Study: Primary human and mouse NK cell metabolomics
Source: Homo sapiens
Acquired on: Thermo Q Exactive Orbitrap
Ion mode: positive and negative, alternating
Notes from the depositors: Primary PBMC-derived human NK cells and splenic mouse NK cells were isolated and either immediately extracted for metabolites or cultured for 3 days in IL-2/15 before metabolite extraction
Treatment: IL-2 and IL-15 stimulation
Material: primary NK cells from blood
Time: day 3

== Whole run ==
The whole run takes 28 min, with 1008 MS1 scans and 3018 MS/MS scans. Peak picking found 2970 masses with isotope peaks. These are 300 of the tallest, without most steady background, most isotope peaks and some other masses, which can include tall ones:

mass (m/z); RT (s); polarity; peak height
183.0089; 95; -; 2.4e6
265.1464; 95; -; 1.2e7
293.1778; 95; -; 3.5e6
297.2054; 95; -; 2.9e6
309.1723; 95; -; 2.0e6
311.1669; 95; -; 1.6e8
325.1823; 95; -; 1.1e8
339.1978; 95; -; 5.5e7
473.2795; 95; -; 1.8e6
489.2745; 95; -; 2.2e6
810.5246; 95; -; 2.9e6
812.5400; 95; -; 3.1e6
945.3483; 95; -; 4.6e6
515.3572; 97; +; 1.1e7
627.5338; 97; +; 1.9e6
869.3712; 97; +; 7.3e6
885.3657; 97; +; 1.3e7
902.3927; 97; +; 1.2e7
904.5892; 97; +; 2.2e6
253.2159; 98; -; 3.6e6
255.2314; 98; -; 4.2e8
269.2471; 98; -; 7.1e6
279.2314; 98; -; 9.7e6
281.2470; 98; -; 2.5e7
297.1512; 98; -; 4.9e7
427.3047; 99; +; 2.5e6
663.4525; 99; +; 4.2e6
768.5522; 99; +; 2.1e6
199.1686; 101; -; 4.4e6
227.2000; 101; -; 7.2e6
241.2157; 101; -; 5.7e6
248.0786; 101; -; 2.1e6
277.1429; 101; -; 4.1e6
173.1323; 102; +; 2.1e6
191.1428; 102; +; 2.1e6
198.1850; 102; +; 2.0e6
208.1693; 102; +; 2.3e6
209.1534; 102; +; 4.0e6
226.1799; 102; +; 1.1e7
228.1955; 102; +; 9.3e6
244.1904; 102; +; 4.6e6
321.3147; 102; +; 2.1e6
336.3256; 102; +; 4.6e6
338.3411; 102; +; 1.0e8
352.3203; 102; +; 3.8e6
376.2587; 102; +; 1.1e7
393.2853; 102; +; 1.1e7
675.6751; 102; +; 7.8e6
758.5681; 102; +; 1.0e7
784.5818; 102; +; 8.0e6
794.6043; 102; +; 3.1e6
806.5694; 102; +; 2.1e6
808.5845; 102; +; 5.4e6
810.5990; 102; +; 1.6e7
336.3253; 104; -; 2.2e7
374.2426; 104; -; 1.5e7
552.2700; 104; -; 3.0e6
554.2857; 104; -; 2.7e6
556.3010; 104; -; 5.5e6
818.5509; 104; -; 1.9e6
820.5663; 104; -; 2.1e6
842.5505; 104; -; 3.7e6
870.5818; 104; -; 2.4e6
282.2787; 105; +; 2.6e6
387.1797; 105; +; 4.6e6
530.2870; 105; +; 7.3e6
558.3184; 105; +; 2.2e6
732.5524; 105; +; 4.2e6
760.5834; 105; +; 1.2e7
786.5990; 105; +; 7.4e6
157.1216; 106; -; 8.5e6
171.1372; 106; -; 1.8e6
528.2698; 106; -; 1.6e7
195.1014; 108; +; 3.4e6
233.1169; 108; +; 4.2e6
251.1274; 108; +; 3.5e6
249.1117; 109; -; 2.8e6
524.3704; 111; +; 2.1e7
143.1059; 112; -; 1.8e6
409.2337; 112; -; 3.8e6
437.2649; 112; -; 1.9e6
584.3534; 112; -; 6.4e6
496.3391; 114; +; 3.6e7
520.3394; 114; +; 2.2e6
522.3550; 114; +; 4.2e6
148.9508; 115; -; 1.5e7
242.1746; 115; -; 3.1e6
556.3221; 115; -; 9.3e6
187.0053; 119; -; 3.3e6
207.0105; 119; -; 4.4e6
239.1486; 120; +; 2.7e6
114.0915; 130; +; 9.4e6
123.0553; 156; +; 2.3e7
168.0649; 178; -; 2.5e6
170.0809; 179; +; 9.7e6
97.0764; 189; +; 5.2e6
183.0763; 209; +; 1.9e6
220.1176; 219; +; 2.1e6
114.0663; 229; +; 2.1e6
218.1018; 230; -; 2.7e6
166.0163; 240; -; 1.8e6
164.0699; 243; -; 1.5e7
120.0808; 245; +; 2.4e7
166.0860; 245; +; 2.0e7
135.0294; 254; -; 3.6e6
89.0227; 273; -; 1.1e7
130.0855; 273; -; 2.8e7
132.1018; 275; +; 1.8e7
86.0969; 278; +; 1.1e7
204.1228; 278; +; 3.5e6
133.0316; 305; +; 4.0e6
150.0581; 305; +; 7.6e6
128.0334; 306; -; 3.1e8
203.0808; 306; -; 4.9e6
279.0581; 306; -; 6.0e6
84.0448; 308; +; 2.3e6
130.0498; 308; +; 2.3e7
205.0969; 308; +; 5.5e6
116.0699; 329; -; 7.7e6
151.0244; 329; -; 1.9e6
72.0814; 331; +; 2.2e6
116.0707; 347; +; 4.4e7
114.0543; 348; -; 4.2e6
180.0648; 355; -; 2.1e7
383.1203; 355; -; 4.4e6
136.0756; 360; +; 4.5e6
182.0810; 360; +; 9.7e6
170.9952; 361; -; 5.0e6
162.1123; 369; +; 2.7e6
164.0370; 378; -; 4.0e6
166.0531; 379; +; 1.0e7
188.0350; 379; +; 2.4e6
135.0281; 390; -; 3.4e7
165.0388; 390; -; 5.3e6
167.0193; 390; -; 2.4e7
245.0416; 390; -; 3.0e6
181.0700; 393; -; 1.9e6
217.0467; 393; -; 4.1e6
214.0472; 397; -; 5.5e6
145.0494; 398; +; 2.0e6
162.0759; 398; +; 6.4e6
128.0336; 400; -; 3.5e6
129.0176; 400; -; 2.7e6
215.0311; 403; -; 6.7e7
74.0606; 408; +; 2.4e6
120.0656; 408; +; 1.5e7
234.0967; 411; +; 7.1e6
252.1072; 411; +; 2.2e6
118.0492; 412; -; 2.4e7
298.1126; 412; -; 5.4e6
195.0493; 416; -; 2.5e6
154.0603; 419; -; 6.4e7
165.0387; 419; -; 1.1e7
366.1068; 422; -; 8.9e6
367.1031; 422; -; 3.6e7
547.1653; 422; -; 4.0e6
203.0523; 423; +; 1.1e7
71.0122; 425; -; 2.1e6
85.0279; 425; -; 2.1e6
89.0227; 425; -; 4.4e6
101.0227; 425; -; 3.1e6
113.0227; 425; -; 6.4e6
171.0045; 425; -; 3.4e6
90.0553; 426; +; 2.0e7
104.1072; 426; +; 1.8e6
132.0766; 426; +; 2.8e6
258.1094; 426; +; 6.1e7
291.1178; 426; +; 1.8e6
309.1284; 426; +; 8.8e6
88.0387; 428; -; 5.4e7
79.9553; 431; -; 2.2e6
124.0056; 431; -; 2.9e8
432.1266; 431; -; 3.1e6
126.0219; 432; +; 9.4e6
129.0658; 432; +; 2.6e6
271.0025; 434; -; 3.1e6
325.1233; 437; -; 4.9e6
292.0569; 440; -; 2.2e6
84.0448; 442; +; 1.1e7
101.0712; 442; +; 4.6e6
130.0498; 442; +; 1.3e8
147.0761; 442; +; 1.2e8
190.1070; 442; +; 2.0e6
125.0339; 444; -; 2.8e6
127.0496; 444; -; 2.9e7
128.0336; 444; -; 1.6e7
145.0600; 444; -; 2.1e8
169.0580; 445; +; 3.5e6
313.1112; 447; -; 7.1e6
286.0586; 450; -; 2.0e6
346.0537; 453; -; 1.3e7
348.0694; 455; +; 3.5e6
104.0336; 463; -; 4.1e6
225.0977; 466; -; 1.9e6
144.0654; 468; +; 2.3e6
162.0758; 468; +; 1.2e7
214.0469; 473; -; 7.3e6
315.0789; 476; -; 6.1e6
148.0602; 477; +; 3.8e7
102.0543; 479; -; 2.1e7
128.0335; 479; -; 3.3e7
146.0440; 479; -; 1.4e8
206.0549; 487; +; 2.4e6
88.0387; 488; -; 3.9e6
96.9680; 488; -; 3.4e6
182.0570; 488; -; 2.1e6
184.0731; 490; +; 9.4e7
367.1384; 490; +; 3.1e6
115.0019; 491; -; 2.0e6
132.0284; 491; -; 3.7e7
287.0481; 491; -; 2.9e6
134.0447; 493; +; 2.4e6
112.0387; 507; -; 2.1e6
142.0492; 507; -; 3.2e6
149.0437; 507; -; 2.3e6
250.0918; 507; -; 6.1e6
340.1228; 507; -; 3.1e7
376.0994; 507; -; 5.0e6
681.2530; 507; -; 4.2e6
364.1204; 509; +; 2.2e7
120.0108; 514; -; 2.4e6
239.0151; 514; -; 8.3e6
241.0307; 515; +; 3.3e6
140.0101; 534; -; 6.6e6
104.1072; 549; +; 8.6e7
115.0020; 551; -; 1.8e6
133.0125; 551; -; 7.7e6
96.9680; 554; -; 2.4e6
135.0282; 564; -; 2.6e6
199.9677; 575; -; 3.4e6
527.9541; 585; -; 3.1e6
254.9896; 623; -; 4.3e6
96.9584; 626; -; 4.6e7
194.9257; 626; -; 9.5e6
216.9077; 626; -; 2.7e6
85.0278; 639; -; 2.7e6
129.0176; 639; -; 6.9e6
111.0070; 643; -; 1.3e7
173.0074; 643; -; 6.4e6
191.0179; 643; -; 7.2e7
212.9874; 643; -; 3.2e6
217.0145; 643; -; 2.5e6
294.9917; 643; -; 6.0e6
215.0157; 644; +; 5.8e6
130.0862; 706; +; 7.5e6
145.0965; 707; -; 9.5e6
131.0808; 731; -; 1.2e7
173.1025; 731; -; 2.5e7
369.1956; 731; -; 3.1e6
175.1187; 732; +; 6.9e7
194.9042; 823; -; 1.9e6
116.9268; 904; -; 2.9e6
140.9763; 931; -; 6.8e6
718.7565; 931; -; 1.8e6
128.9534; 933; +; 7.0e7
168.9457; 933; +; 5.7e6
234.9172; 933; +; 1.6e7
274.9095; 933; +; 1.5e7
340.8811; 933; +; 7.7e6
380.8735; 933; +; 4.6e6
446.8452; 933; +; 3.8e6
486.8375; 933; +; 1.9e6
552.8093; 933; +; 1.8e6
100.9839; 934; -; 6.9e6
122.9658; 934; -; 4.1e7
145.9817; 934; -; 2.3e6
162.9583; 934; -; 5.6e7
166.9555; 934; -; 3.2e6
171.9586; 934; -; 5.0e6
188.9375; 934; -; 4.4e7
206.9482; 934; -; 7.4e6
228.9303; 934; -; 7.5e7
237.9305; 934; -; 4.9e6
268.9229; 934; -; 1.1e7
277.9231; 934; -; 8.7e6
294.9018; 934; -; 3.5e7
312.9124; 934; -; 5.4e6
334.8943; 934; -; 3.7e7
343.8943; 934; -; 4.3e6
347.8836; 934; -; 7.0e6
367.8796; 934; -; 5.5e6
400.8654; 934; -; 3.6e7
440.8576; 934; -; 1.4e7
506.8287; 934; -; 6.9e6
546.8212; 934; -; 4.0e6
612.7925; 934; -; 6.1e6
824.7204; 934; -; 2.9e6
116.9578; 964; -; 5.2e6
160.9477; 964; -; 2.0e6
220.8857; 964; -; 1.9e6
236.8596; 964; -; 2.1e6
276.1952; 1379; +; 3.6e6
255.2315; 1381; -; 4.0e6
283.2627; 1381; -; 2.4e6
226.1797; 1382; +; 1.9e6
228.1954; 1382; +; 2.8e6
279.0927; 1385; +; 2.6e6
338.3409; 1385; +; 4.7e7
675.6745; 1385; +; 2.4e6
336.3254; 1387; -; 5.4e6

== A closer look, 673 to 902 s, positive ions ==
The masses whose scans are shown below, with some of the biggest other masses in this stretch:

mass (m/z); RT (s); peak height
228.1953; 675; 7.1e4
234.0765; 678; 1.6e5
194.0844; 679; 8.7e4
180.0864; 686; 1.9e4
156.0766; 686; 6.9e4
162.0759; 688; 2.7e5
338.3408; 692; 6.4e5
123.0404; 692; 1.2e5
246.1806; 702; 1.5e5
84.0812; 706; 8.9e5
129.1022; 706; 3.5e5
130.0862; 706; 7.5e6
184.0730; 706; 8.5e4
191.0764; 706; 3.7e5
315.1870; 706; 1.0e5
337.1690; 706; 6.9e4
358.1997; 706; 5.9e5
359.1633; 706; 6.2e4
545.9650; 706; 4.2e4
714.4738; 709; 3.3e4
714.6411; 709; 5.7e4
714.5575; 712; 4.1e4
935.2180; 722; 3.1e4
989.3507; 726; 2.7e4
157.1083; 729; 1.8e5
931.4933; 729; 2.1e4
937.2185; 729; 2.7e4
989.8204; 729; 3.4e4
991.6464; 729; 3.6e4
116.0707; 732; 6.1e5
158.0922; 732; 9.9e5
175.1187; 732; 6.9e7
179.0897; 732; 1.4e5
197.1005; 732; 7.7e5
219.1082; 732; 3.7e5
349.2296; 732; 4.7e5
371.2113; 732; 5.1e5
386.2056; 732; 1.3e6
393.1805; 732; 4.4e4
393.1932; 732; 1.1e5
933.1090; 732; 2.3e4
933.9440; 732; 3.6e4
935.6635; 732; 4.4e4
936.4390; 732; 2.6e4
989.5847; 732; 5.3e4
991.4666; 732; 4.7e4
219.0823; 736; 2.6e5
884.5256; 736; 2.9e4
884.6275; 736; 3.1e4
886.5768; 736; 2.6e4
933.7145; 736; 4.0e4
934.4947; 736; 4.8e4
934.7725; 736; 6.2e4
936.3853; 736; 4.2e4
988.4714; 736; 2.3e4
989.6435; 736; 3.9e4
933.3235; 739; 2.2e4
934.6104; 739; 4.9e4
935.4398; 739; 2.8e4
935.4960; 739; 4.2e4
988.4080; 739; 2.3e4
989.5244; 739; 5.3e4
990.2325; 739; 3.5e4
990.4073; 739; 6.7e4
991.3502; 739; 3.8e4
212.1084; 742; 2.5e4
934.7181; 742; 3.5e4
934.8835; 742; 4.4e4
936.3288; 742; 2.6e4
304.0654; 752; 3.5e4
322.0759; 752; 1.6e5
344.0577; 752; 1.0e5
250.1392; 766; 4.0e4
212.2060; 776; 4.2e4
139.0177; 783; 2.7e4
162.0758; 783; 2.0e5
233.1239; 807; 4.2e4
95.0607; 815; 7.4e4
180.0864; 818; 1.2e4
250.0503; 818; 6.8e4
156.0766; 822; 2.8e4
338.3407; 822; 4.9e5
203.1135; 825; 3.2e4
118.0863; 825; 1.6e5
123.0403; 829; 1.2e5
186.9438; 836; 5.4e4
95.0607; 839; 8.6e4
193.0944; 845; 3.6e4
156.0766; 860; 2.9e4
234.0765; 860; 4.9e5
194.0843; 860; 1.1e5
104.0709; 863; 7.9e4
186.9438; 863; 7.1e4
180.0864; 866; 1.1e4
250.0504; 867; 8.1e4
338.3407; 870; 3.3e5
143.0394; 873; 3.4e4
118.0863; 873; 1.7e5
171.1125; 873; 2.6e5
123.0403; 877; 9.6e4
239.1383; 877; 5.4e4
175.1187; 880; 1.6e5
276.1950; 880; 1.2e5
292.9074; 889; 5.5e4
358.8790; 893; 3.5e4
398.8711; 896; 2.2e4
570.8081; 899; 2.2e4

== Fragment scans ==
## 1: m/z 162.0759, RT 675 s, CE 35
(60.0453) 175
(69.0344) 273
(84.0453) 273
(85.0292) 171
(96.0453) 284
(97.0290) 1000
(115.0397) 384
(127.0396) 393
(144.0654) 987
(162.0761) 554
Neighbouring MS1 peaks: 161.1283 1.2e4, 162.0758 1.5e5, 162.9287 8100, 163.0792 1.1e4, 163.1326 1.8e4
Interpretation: Tentatively Glucosamine, NC1C(O)OC(CO)C(O)C1O or a related isomer (C6H13NO5, [M+H-H2O]+).
Chance of each structure for C6H13NO5 [M+H-H2O]+: Glucosamine, NC1C(O)OC(CO)C(O)C1O, p=0.18; 1-amino-3,4,5,6-tetrahydroxyhexan-2-one, NCC(=O)C(O)C(O)C(O)CO, p=0.15; 3-amino-3-deoxy-glucopyranose, NC1C(O)C(O)OC(CO)C1O, p=0.09; 2-amino-3,4,5,6-tetrahydroxyhexanal, NC(C=O)C(O)C(O)C(O)CO, p=0.06; 4-amino-2-(hydroxymethyl)oxane-2,3,5-triol, NC1C(O)COC(O)(CO)C1O, p=0.04; none of these, p=0.48

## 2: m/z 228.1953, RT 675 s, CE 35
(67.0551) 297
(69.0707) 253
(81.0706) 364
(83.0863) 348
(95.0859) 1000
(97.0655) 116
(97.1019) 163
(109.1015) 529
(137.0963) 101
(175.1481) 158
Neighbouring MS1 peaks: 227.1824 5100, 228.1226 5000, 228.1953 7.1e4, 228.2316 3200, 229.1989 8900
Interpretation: The ion is C13H26NO2+.

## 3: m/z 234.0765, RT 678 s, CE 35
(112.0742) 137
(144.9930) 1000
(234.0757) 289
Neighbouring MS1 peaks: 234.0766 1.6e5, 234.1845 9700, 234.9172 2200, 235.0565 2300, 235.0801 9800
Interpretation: C7H17NNaO4S+; most likely C7H17NO4S as [M+Na]+. No structure assigned. Class: Organic sulfonic acids and derivatives.
Chance of each structure for C7H17NO4S [M+Na]+: C[N+](C)(CCO)CCCS(=O)(=O)[O-], p=0.33; none of these, p=0.67

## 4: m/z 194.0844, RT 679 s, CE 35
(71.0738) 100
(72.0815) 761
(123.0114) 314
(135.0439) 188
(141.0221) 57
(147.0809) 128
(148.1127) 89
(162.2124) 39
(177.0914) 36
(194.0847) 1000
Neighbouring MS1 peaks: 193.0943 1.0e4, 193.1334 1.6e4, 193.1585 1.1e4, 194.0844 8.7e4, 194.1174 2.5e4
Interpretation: Tentatively 3-[2-hydroxypropyl(methyl)amino]propane-1-sulfonic acid, CC(O)CN(C)CCCS(=O)(=O)O or a related isomer (C7H17NO4S, [M+H-H2O]+).
Chance of each structure for C7H17NO4S [M+H-H2O]+: 3-[2-hydroxypropyl(methyl)amino]propane-1-sulfonic acid, CC(O)CN(C)CCCS(=O)(=O)O, p=0.27; C[N+](C)(CCO)CCCS(=O)(=O)[O-], p=0.03; none of these, p=0.70

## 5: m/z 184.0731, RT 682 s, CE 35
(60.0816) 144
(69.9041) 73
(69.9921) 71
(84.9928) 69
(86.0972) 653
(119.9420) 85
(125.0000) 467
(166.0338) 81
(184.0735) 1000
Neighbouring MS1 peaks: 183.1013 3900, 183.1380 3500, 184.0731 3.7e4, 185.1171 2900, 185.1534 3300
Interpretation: The ion is C5H15NO4P+.
Chance of each structure for C5H14NO4P [M]+: Phosphocholine, C[N+](C)(C)CCOP(=O)([O-])O, p=0.46; none of these, p=0.54

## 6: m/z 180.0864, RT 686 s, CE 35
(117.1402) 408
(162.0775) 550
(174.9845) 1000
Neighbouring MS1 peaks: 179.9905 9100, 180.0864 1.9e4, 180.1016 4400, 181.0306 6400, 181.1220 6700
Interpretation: Best ion formula, uncertain: C6H14NO5+. Much of the strong signal is not assigned to this ion. The spectrum may be mixed.

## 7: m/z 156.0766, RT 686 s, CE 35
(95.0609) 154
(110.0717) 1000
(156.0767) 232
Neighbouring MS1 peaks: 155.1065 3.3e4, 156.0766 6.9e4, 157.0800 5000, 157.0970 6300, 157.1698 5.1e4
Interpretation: C6H10N3O2+; most likely C6H9N3O2 as [M+H]+. No structure assigned.
Chance of each structure for C6H9N3O2 [M+H]+: histidine, NC(Cc1c[nH]cn1)C(=O)O, p=0.38; 3-Imidazolyl-alanine, NC(Cc1ncc[nH]1)C(=O)O, p=0.06; Cc1ncc(N)n1CC(=O)O (in silico), p=0.05; none of these, p=0.51

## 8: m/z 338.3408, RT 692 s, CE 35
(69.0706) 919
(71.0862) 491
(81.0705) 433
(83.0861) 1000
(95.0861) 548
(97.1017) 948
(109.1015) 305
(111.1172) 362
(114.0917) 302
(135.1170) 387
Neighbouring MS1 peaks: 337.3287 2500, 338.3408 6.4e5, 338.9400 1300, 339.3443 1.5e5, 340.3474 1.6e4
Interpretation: C22H44NO+; most likely C22H43NO as [M+H]+. No structure assigned. Class: Fatty Acyls.

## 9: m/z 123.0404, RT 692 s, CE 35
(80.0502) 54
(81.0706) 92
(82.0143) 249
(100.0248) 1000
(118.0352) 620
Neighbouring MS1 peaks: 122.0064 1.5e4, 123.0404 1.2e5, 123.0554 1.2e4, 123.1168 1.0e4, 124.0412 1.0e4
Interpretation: Probably not a sample metabolite as such: magnesium adduct ion, MgC4H7N2O+.

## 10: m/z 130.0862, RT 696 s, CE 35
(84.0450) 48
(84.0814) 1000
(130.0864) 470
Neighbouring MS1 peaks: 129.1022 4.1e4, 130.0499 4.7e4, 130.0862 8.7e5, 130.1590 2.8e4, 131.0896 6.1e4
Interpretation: [M+H]+ of C6H11NO2; best candidate, uncertain: Pipecolic acid, O=C(O)C1CCCCN1. Class: Carboxylic acids and derivatives.
Chance of each structure for C6H11NO2 [M+H]+: Pipecolic acid, O=C(O)C1CCCCN1, p=0.61; none of these, p=0.39

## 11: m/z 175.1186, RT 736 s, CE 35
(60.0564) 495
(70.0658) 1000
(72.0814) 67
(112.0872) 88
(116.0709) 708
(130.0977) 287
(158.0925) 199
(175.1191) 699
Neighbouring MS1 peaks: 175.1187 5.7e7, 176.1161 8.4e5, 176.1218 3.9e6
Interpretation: Neutral formula C6H14N4O2 ([M+H]+); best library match Arginine, SMILES N=C(N)NCCCC(N)C(=O)O.

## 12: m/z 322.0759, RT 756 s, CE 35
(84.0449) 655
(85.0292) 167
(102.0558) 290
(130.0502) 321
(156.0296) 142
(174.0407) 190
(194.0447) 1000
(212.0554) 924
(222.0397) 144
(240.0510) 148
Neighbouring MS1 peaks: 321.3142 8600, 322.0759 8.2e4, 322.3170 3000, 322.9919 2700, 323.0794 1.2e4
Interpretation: C11H16NO10+; most likely C11H15NO10 as [M+H]+. No structure assigned. Class: Carboxylic acids and derivatives.

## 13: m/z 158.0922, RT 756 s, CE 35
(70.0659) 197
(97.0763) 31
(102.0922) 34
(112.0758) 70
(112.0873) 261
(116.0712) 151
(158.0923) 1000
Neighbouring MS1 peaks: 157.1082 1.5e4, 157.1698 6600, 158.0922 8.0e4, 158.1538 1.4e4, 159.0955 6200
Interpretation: This mass peaks at the same time as that of scan 11, and together they fit one molecule, C6H14N4O2, as [M+H]+ there and [M+H-NH3]+ here. That would make the ion C6H12N3O2+.

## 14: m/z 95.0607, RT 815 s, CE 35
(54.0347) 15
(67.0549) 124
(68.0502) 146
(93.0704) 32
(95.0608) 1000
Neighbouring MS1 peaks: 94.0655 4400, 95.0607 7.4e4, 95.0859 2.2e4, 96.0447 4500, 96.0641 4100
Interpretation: C5H7N2+; most likely C5H6N2 as [M+H]+. No structure assigned.
Chance of each structure for C5H6N2 [M+H]+: 2-methylpyrazine, Cc1cnccn1, p=0.21; none of these, p=0.79

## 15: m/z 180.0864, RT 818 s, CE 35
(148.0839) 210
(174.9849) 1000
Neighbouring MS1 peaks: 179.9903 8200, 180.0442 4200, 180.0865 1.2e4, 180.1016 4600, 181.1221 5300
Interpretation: Best ion formula, uncertain: C6H14NO5+. Another ion of the same compound would help confirm this. Much of the strong signal is not assigned to this ion. The spectrum may be mixed.

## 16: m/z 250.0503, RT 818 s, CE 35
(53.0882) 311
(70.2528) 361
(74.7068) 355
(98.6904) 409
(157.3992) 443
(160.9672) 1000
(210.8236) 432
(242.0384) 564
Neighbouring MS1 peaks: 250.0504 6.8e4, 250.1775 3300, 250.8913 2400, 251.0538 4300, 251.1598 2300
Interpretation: The ion is C7H17KNO4S+. Another ion of the same compound would help confirm this. Much of the strong signal is not assigned to this ion.

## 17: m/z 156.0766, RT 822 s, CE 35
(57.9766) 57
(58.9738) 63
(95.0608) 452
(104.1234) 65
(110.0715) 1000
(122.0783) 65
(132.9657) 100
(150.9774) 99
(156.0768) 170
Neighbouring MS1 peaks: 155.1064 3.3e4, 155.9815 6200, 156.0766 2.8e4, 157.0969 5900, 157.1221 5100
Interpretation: Tentatively histidine, NC(Cc1c[nH]cn1)C(=O)O or a related isomer (C6H9N3O2, [M+H]+).
Chance of each structure for C6H9N3O2 [M+H]+: histidine, NC(Cc1c[nH]cn1)C(=O)O, p=0.48; 3-Imidazolyl-alanine, NC(Cc1ncc[nH]1)C(=O)O, p=0.06; Cc1ncc(N)n1CC(=O)O (in silico), p=0.04; none of these, p=0.42

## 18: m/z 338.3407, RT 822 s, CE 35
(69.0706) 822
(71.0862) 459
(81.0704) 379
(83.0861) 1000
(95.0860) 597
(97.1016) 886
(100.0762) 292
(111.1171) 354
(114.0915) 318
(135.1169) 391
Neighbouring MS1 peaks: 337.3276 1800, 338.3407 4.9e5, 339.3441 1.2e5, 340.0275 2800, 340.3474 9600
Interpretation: C22H44NO+; most likely C22H43NO as [M+H]+. No structure assigned.

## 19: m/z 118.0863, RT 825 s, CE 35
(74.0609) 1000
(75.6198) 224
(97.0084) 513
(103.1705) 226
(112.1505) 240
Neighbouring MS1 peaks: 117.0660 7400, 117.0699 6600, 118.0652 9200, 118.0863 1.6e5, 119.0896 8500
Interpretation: The ion is C5H12NO2+. Much of the strong signal is not assigned to this ion.

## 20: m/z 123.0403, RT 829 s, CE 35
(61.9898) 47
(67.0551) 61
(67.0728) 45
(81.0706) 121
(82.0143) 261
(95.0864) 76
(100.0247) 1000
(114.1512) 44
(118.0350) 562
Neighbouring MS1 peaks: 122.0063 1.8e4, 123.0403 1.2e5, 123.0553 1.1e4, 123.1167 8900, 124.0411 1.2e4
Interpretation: Probably not a sample metabolite as such: magnesium adduct ion, MgC4H7N2O+.

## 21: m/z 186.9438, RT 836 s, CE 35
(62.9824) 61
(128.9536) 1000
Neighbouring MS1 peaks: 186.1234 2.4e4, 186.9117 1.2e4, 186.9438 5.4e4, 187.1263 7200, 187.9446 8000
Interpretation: Likely inorganic or metal-containing ion.

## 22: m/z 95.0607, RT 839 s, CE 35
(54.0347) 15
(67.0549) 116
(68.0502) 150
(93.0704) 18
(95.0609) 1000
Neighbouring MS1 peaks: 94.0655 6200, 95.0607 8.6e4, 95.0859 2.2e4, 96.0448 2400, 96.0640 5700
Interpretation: C5H7N2+; most likely C5H6N2 as [M+H]+. No structure assigned.
Chance of each structure for C5H6N2 [M+H]+: 2-methylpyrazine, Cc1cnccn1, p=0.21; none of these, p=0.79

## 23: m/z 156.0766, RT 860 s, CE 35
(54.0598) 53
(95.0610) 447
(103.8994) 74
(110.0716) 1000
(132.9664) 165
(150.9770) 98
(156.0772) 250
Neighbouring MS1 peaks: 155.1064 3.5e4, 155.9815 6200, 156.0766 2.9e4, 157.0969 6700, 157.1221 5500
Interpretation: Tentatively histidine, NC(Cc1c[nH]cn1)C(=O)O or a related isomer (C6H9N3O2, [M+H]+).
Chance of each structure for C6H9N3O2 [M+H]+: histidine, NC(Cc1c[nH]cn1)C(=O)O, p=0.48; 3-Imidazolyl-alanine, NC(Cc1ncc[nH]1)C(=O)O, p=0.06; Cc1ncc(N)n1CC(=O)O (in silico), p=0.04; none of these, p=0.42

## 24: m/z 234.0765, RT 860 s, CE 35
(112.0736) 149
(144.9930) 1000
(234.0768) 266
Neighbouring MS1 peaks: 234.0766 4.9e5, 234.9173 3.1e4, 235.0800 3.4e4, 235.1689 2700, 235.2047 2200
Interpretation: C7H17NNaO4S+; most likely C7H17NO4S as [M+Na]+. No structure assigned. Class: Organic sulfonic acids and derivatives. A better scan would help confirm this.
Chance of each structure for C7H17NO4S [M+Na]+: C[N+](C)(CCO)CCCS(=O)(=O)[O-], p=0.43; none of these, p=0.57

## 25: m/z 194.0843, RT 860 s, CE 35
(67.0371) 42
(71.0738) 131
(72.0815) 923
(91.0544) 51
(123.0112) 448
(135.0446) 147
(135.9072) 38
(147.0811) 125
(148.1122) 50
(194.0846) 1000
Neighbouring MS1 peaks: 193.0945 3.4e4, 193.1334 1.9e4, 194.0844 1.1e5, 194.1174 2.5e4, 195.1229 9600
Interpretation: Tentatively 3-[2-hydroxypropyl(methyl)amino]propane-1-sulfonic acid, CC(O)CN(C)CCCS(=O)(=O)O or a related isomer (C7H17NO4S, [M+H-H2O]+).
Chance of each structure for C7H17NO4S [M+H-H2O]+: 3-[2-hydroxypropyl(methyl)amino]propane-1-sulfonic acid, CC(O)CN(C)CCCS(=O)(=O)O, p=0.27; C[N+](C)(CCO)CCCS(=O)(=O)[O-], p=0.03; none of these, p=0.70

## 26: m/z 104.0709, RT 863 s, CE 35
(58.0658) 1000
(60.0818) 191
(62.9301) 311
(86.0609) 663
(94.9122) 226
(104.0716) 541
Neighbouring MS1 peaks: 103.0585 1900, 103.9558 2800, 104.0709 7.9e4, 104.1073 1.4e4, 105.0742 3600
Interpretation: C4H10NO2+; most likely C4H9NO2 as [M+H]+. No structure assigned.
Chance of each structure for C4H9NO2 [M+H]+: 3-aminoisobutanoic acid, CC(CN)C(=O)O, p=0.10; methyl 2-hydroxypropanimidate, COC(=N)C(C)O, p=0.03; none of these, p=0.87

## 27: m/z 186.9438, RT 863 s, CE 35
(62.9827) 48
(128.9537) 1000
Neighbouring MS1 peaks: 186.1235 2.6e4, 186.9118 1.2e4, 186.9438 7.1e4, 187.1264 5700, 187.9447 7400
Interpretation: Likely inorganic or metal-containing ion.

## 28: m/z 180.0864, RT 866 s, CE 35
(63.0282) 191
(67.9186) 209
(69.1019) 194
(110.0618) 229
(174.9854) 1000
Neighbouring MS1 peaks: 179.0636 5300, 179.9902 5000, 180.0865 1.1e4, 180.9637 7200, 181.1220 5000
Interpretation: Best ion formula, uncertain: C6H14NO5+. Much of the strong signal is not assigned to this ion. The spectrum may be mixed.

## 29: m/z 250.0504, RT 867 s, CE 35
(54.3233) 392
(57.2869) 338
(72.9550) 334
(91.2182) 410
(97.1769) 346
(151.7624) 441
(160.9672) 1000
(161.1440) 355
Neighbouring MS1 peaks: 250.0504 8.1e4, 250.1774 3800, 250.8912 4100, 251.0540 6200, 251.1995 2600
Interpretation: The ion is C7H17KNO4S+. Another ion of the same compound would help confirm this. Much of the strong signal is not assigned to this ion.

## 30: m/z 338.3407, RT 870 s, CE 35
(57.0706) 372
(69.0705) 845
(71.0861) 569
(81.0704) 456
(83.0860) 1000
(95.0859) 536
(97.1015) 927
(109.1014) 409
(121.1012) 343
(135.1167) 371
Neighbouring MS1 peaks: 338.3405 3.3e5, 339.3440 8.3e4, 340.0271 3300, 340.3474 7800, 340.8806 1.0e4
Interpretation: C22H43NO, seen as [M+H]+: FA 22:1 amide. Double-bond position and branching are not determined. Belongs to fatty acid amide.

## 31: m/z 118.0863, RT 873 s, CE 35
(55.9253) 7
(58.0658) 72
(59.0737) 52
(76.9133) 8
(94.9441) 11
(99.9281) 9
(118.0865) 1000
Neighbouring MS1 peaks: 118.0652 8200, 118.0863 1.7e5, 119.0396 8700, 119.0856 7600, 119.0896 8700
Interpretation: The ion is C5H12NO2+. Class: Carboxylic acids and derivatives.

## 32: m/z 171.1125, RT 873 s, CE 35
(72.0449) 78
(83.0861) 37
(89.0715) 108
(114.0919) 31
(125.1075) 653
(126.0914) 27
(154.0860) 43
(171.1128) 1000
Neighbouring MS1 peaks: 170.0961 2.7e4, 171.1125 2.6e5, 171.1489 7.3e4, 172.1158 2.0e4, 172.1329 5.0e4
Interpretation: The ion is C8H15N2O2+.

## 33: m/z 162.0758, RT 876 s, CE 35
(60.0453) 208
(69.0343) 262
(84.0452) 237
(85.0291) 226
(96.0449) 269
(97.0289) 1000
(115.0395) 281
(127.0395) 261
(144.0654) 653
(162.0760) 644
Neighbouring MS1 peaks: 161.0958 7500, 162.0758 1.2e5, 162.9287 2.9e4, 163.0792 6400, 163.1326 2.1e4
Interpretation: The ion is C6H12NO4+.

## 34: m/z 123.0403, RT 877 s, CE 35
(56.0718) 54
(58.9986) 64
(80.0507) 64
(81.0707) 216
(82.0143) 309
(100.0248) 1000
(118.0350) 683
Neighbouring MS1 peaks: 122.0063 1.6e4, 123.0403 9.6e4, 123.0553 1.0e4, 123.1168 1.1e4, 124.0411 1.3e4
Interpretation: Probably not a sample metabolite as such: magnesium adduct ion, MgC4H7N2O+.

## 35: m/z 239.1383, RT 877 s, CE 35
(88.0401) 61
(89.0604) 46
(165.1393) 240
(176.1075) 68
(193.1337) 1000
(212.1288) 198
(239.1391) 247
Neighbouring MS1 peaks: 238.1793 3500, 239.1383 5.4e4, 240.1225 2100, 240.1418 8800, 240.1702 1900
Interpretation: The ion is C12H19N2O3+. Class: Carboxylic acids and derivatives.
Chance of each structure for C12H18N2O3 [M+H]+: O=C(O)C1C2CNCC(C2)C2CCCC(=O)N21, p=0.04; 2-amino-6-(2-formyl-5-methylpyrrol-1-yl)hexanoic acid, Cc1ccc(C=O)n1CCCCC(N)C(=O)O (in silico), p=0.04; O=C(O)C1CC2(CN1)CC1(CCCC1)NC2=O, p=0.03; none of these, p=0.89

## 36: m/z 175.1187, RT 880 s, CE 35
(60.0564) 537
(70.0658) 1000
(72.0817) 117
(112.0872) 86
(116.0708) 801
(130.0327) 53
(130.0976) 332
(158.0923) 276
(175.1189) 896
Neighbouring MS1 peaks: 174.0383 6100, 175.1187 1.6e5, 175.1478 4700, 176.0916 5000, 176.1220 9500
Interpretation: Neutral formula C6H14N4O2 ([M+H]+); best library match Arginine, SMILES N=C(N)NCCCC(N)C(=O)O.

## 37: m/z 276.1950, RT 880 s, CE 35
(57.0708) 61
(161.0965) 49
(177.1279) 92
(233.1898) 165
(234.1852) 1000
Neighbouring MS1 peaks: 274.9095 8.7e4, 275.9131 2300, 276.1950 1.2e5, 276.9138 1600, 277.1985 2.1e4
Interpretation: The ion is C17H26NO2+.

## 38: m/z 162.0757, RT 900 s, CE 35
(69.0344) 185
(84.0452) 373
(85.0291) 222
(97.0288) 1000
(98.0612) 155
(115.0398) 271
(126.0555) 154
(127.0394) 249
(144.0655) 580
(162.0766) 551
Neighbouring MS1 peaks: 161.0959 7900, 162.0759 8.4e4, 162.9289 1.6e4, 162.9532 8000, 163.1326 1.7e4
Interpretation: The ion is C6H12NO4+.

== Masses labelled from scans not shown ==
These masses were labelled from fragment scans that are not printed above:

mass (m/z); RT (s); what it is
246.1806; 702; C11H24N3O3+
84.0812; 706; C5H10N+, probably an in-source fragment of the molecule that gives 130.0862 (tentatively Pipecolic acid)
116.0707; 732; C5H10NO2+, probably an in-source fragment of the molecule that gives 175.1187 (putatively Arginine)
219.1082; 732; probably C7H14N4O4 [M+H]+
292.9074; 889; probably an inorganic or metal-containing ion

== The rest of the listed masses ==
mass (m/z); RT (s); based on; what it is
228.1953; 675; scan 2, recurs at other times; C13H26NO2+ (perhaps background, or a peak's tail)
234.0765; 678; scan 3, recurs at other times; probably C7H17NO4S [M+Na]+ (perhaps background, or a peak's tail)
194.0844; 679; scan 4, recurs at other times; tentatively 3-[2-hydroxypropyl(methyl)amino]propane-1-sulfonic acid or an isomer, C7H17NO4S [M+H-H2O]+, usually a lab contaminant (perhaps background, or a peak's tail)
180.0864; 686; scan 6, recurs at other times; tentatively C6H14NO5+ (the spectrum may be mixed) (perhaps background, or a peak's tail)
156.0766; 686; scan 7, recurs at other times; probably C6H9N3O2 [M+H]+ (perhaps background, or a peak's tail)
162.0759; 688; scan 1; tentatively Glucosamine or an isomer, C6H13NO5 [M+H-H2O]+
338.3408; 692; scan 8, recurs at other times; probably C22H43NO [M+H]+ (perhaps background, or a peak's tail)
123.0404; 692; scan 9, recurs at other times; probably a magnesium adduct ion (perhaps background, or a peak's tail)
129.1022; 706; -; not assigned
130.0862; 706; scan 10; tentatively Pipecolic acid, C6H11NO2 [M+H]+
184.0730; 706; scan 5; C5H15NO4P+
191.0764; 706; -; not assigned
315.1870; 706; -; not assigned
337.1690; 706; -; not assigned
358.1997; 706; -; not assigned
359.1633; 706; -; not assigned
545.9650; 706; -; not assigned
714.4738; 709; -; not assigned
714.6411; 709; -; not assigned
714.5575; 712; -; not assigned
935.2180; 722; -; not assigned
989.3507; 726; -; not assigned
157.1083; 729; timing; probably [M+H-H2O]+ of the molecule that gives 175.1187 (putatively Arginine)
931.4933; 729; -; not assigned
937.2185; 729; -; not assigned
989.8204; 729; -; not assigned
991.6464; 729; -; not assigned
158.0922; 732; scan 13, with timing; probably [M+H-NH3]+ of the molecule that gives 175.1187 (putatively Arginine)
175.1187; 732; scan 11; putatively Arginine, C6H14N4O2 [M+H]+
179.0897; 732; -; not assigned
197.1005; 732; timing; probably [M+Na]+ of the molecule that gives 175.1187 (putatively Arginine)
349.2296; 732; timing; probably [2M+H]+ of the molecule that gives 175.1187 (putatively Arginine)
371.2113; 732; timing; probably [2M+Na]+ of the molecule that gives 175.1187 (putatively Arginine)
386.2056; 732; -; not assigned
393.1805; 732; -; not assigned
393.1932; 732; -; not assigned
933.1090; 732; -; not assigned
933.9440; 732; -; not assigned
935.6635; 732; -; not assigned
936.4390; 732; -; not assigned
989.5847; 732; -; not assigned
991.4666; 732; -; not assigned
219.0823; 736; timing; probably [M+2Na-H]+ of the molecule that gives 175.1187 (putatively Arginine)
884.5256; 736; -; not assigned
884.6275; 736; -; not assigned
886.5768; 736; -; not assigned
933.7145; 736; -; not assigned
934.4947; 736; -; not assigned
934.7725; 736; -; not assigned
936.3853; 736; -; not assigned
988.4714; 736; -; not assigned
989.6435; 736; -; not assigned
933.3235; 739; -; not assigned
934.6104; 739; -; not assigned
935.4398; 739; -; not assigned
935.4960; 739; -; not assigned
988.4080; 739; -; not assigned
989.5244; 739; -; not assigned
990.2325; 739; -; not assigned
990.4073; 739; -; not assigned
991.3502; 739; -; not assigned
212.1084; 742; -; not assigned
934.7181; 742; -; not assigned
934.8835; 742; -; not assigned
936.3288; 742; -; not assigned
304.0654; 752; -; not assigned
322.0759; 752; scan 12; probably C11H15NO10 [M+H]+
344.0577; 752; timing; probably [M+Na]+ of the molecule that gives 322.0759 (C11H15NO10)
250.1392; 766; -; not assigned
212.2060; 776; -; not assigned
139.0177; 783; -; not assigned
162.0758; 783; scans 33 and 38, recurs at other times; C6H12NO4+ (perhaps background, or a peak's tail)
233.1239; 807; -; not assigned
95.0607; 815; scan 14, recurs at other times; probably C5H6N2 [M+H]+ (perhaps background, or a peak's tail)
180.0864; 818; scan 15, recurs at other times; tentatively C6H14NO5+ (the spectrum may be mixed) (perhaps background, or a peak's tail)
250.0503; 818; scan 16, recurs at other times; probably C7H17KNO4S+ (the spectrum may be mixed) (perhaps background, or a peak's tail)
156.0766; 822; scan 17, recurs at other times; tentatively histidine or an isomer, C6H9N3O2 [M+H]+ (perhaps background, or a peak's tail)
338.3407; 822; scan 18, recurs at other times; probably C22H43NO [M+H]+ (perhaps background, or a peak's tail)
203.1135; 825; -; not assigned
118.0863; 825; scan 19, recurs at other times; probably C5H12NO2+ (the spectrum may be mixed) (perhaps background, or a peak's tail)
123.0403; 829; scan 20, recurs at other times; probably a magnesium adduct ion (perhaps background, or a peak's tail)
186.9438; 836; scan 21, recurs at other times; probably an inorganic or metal-containing ion (perhaps background, or a peak's tail)
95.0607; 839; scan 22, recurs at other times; probably C5H6N2 [M+H]+ (perhaps background, or a peak's tail)
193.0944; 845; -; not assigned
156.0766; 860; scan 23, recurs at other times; tentatively histidine or an isomer, C6H9N3O2 [M+H]+ (perhaps background, or a peak's tail)
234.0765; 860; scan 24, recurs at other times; probably C7H17NO4S [M+Na]+ (perhaps background, or a peak's tail)
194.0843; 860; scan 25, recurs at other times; tentatively 3-[2-hydroxypropyl(methyl)amino]propane-1-sulfonic acid or an isomer, C7H17NO4S [M+H-H2O]+, usually a lab contaminant (perhaps background, or a peak's tail)
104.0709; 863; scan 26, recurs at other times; probably C4H9NO2 [M+H]+ (perhaps background, or a peak's tail)
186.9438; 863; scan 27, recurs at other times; probably an inorganic or metal-containing ion (perhaps background, or a peak's tail)
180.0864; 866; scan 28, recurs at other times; tentatively C6H14NO5+ (the spectrum may be mixed) (perhaps background, or a peak's tail)
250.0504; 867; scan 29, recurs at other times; probably C7H17KNO4S+ (the spectrum may be mixed) (perhaps background, or a peak's tail)
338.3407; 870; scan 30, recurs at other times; putatively FA 22:1 amide, C22H43NO [M+H]+, usually a lab contaminant (perhaps background, or a peak's tail)
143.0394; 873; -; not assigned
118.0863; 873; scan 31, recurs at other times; C5H12NO2+ (perhaps background, or a peak's tail)
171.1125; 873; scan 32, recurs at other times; C8H15N2O2+ (perhaps background, or a peak's tail)
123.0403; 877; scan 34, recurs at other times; probably a magnesium adduct ion (perhaps background, or a peak's tail)
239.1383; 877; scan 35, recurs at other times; C12H19N2O3+ (perhaps background, or a peak's tail)
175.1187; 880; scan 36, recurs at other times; putatively Arginine, C6H14N4O2 [M+H]+ (perhaps background, or a peak's tail)
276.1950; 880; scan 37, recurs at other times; C17H26NO2+ (perhaps background, or a peak's tail)
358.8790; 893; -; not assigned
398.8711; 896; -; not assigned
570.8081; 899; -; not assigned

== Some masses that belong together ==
- At 706 s, 2 masses probably come from one molecule, tentatively Pipecolic acid (C6H11NO2): 130.0862 [M+H]+ and 84.0812 fragment.
- At 732 s, 8 masses probably come from one molecule, putatively Arginine (C6H14N4O2): 175.1187 [M+H]+, 197.1005 [M+Na]+, 157.1083 [M+H-H2O]+, 219.0823 [M+2Na-H]+, 349.2296 [2M+H]+, 371.2113 [2M+Na]+, 158.0922 [M+H-NH3]+ and 116.0707 fragment.
- At 752 s, 2 masses probably come from one molecule, C11H15NO10: 322.0759 [M+H]+ and 344.0577 [M+Na]+.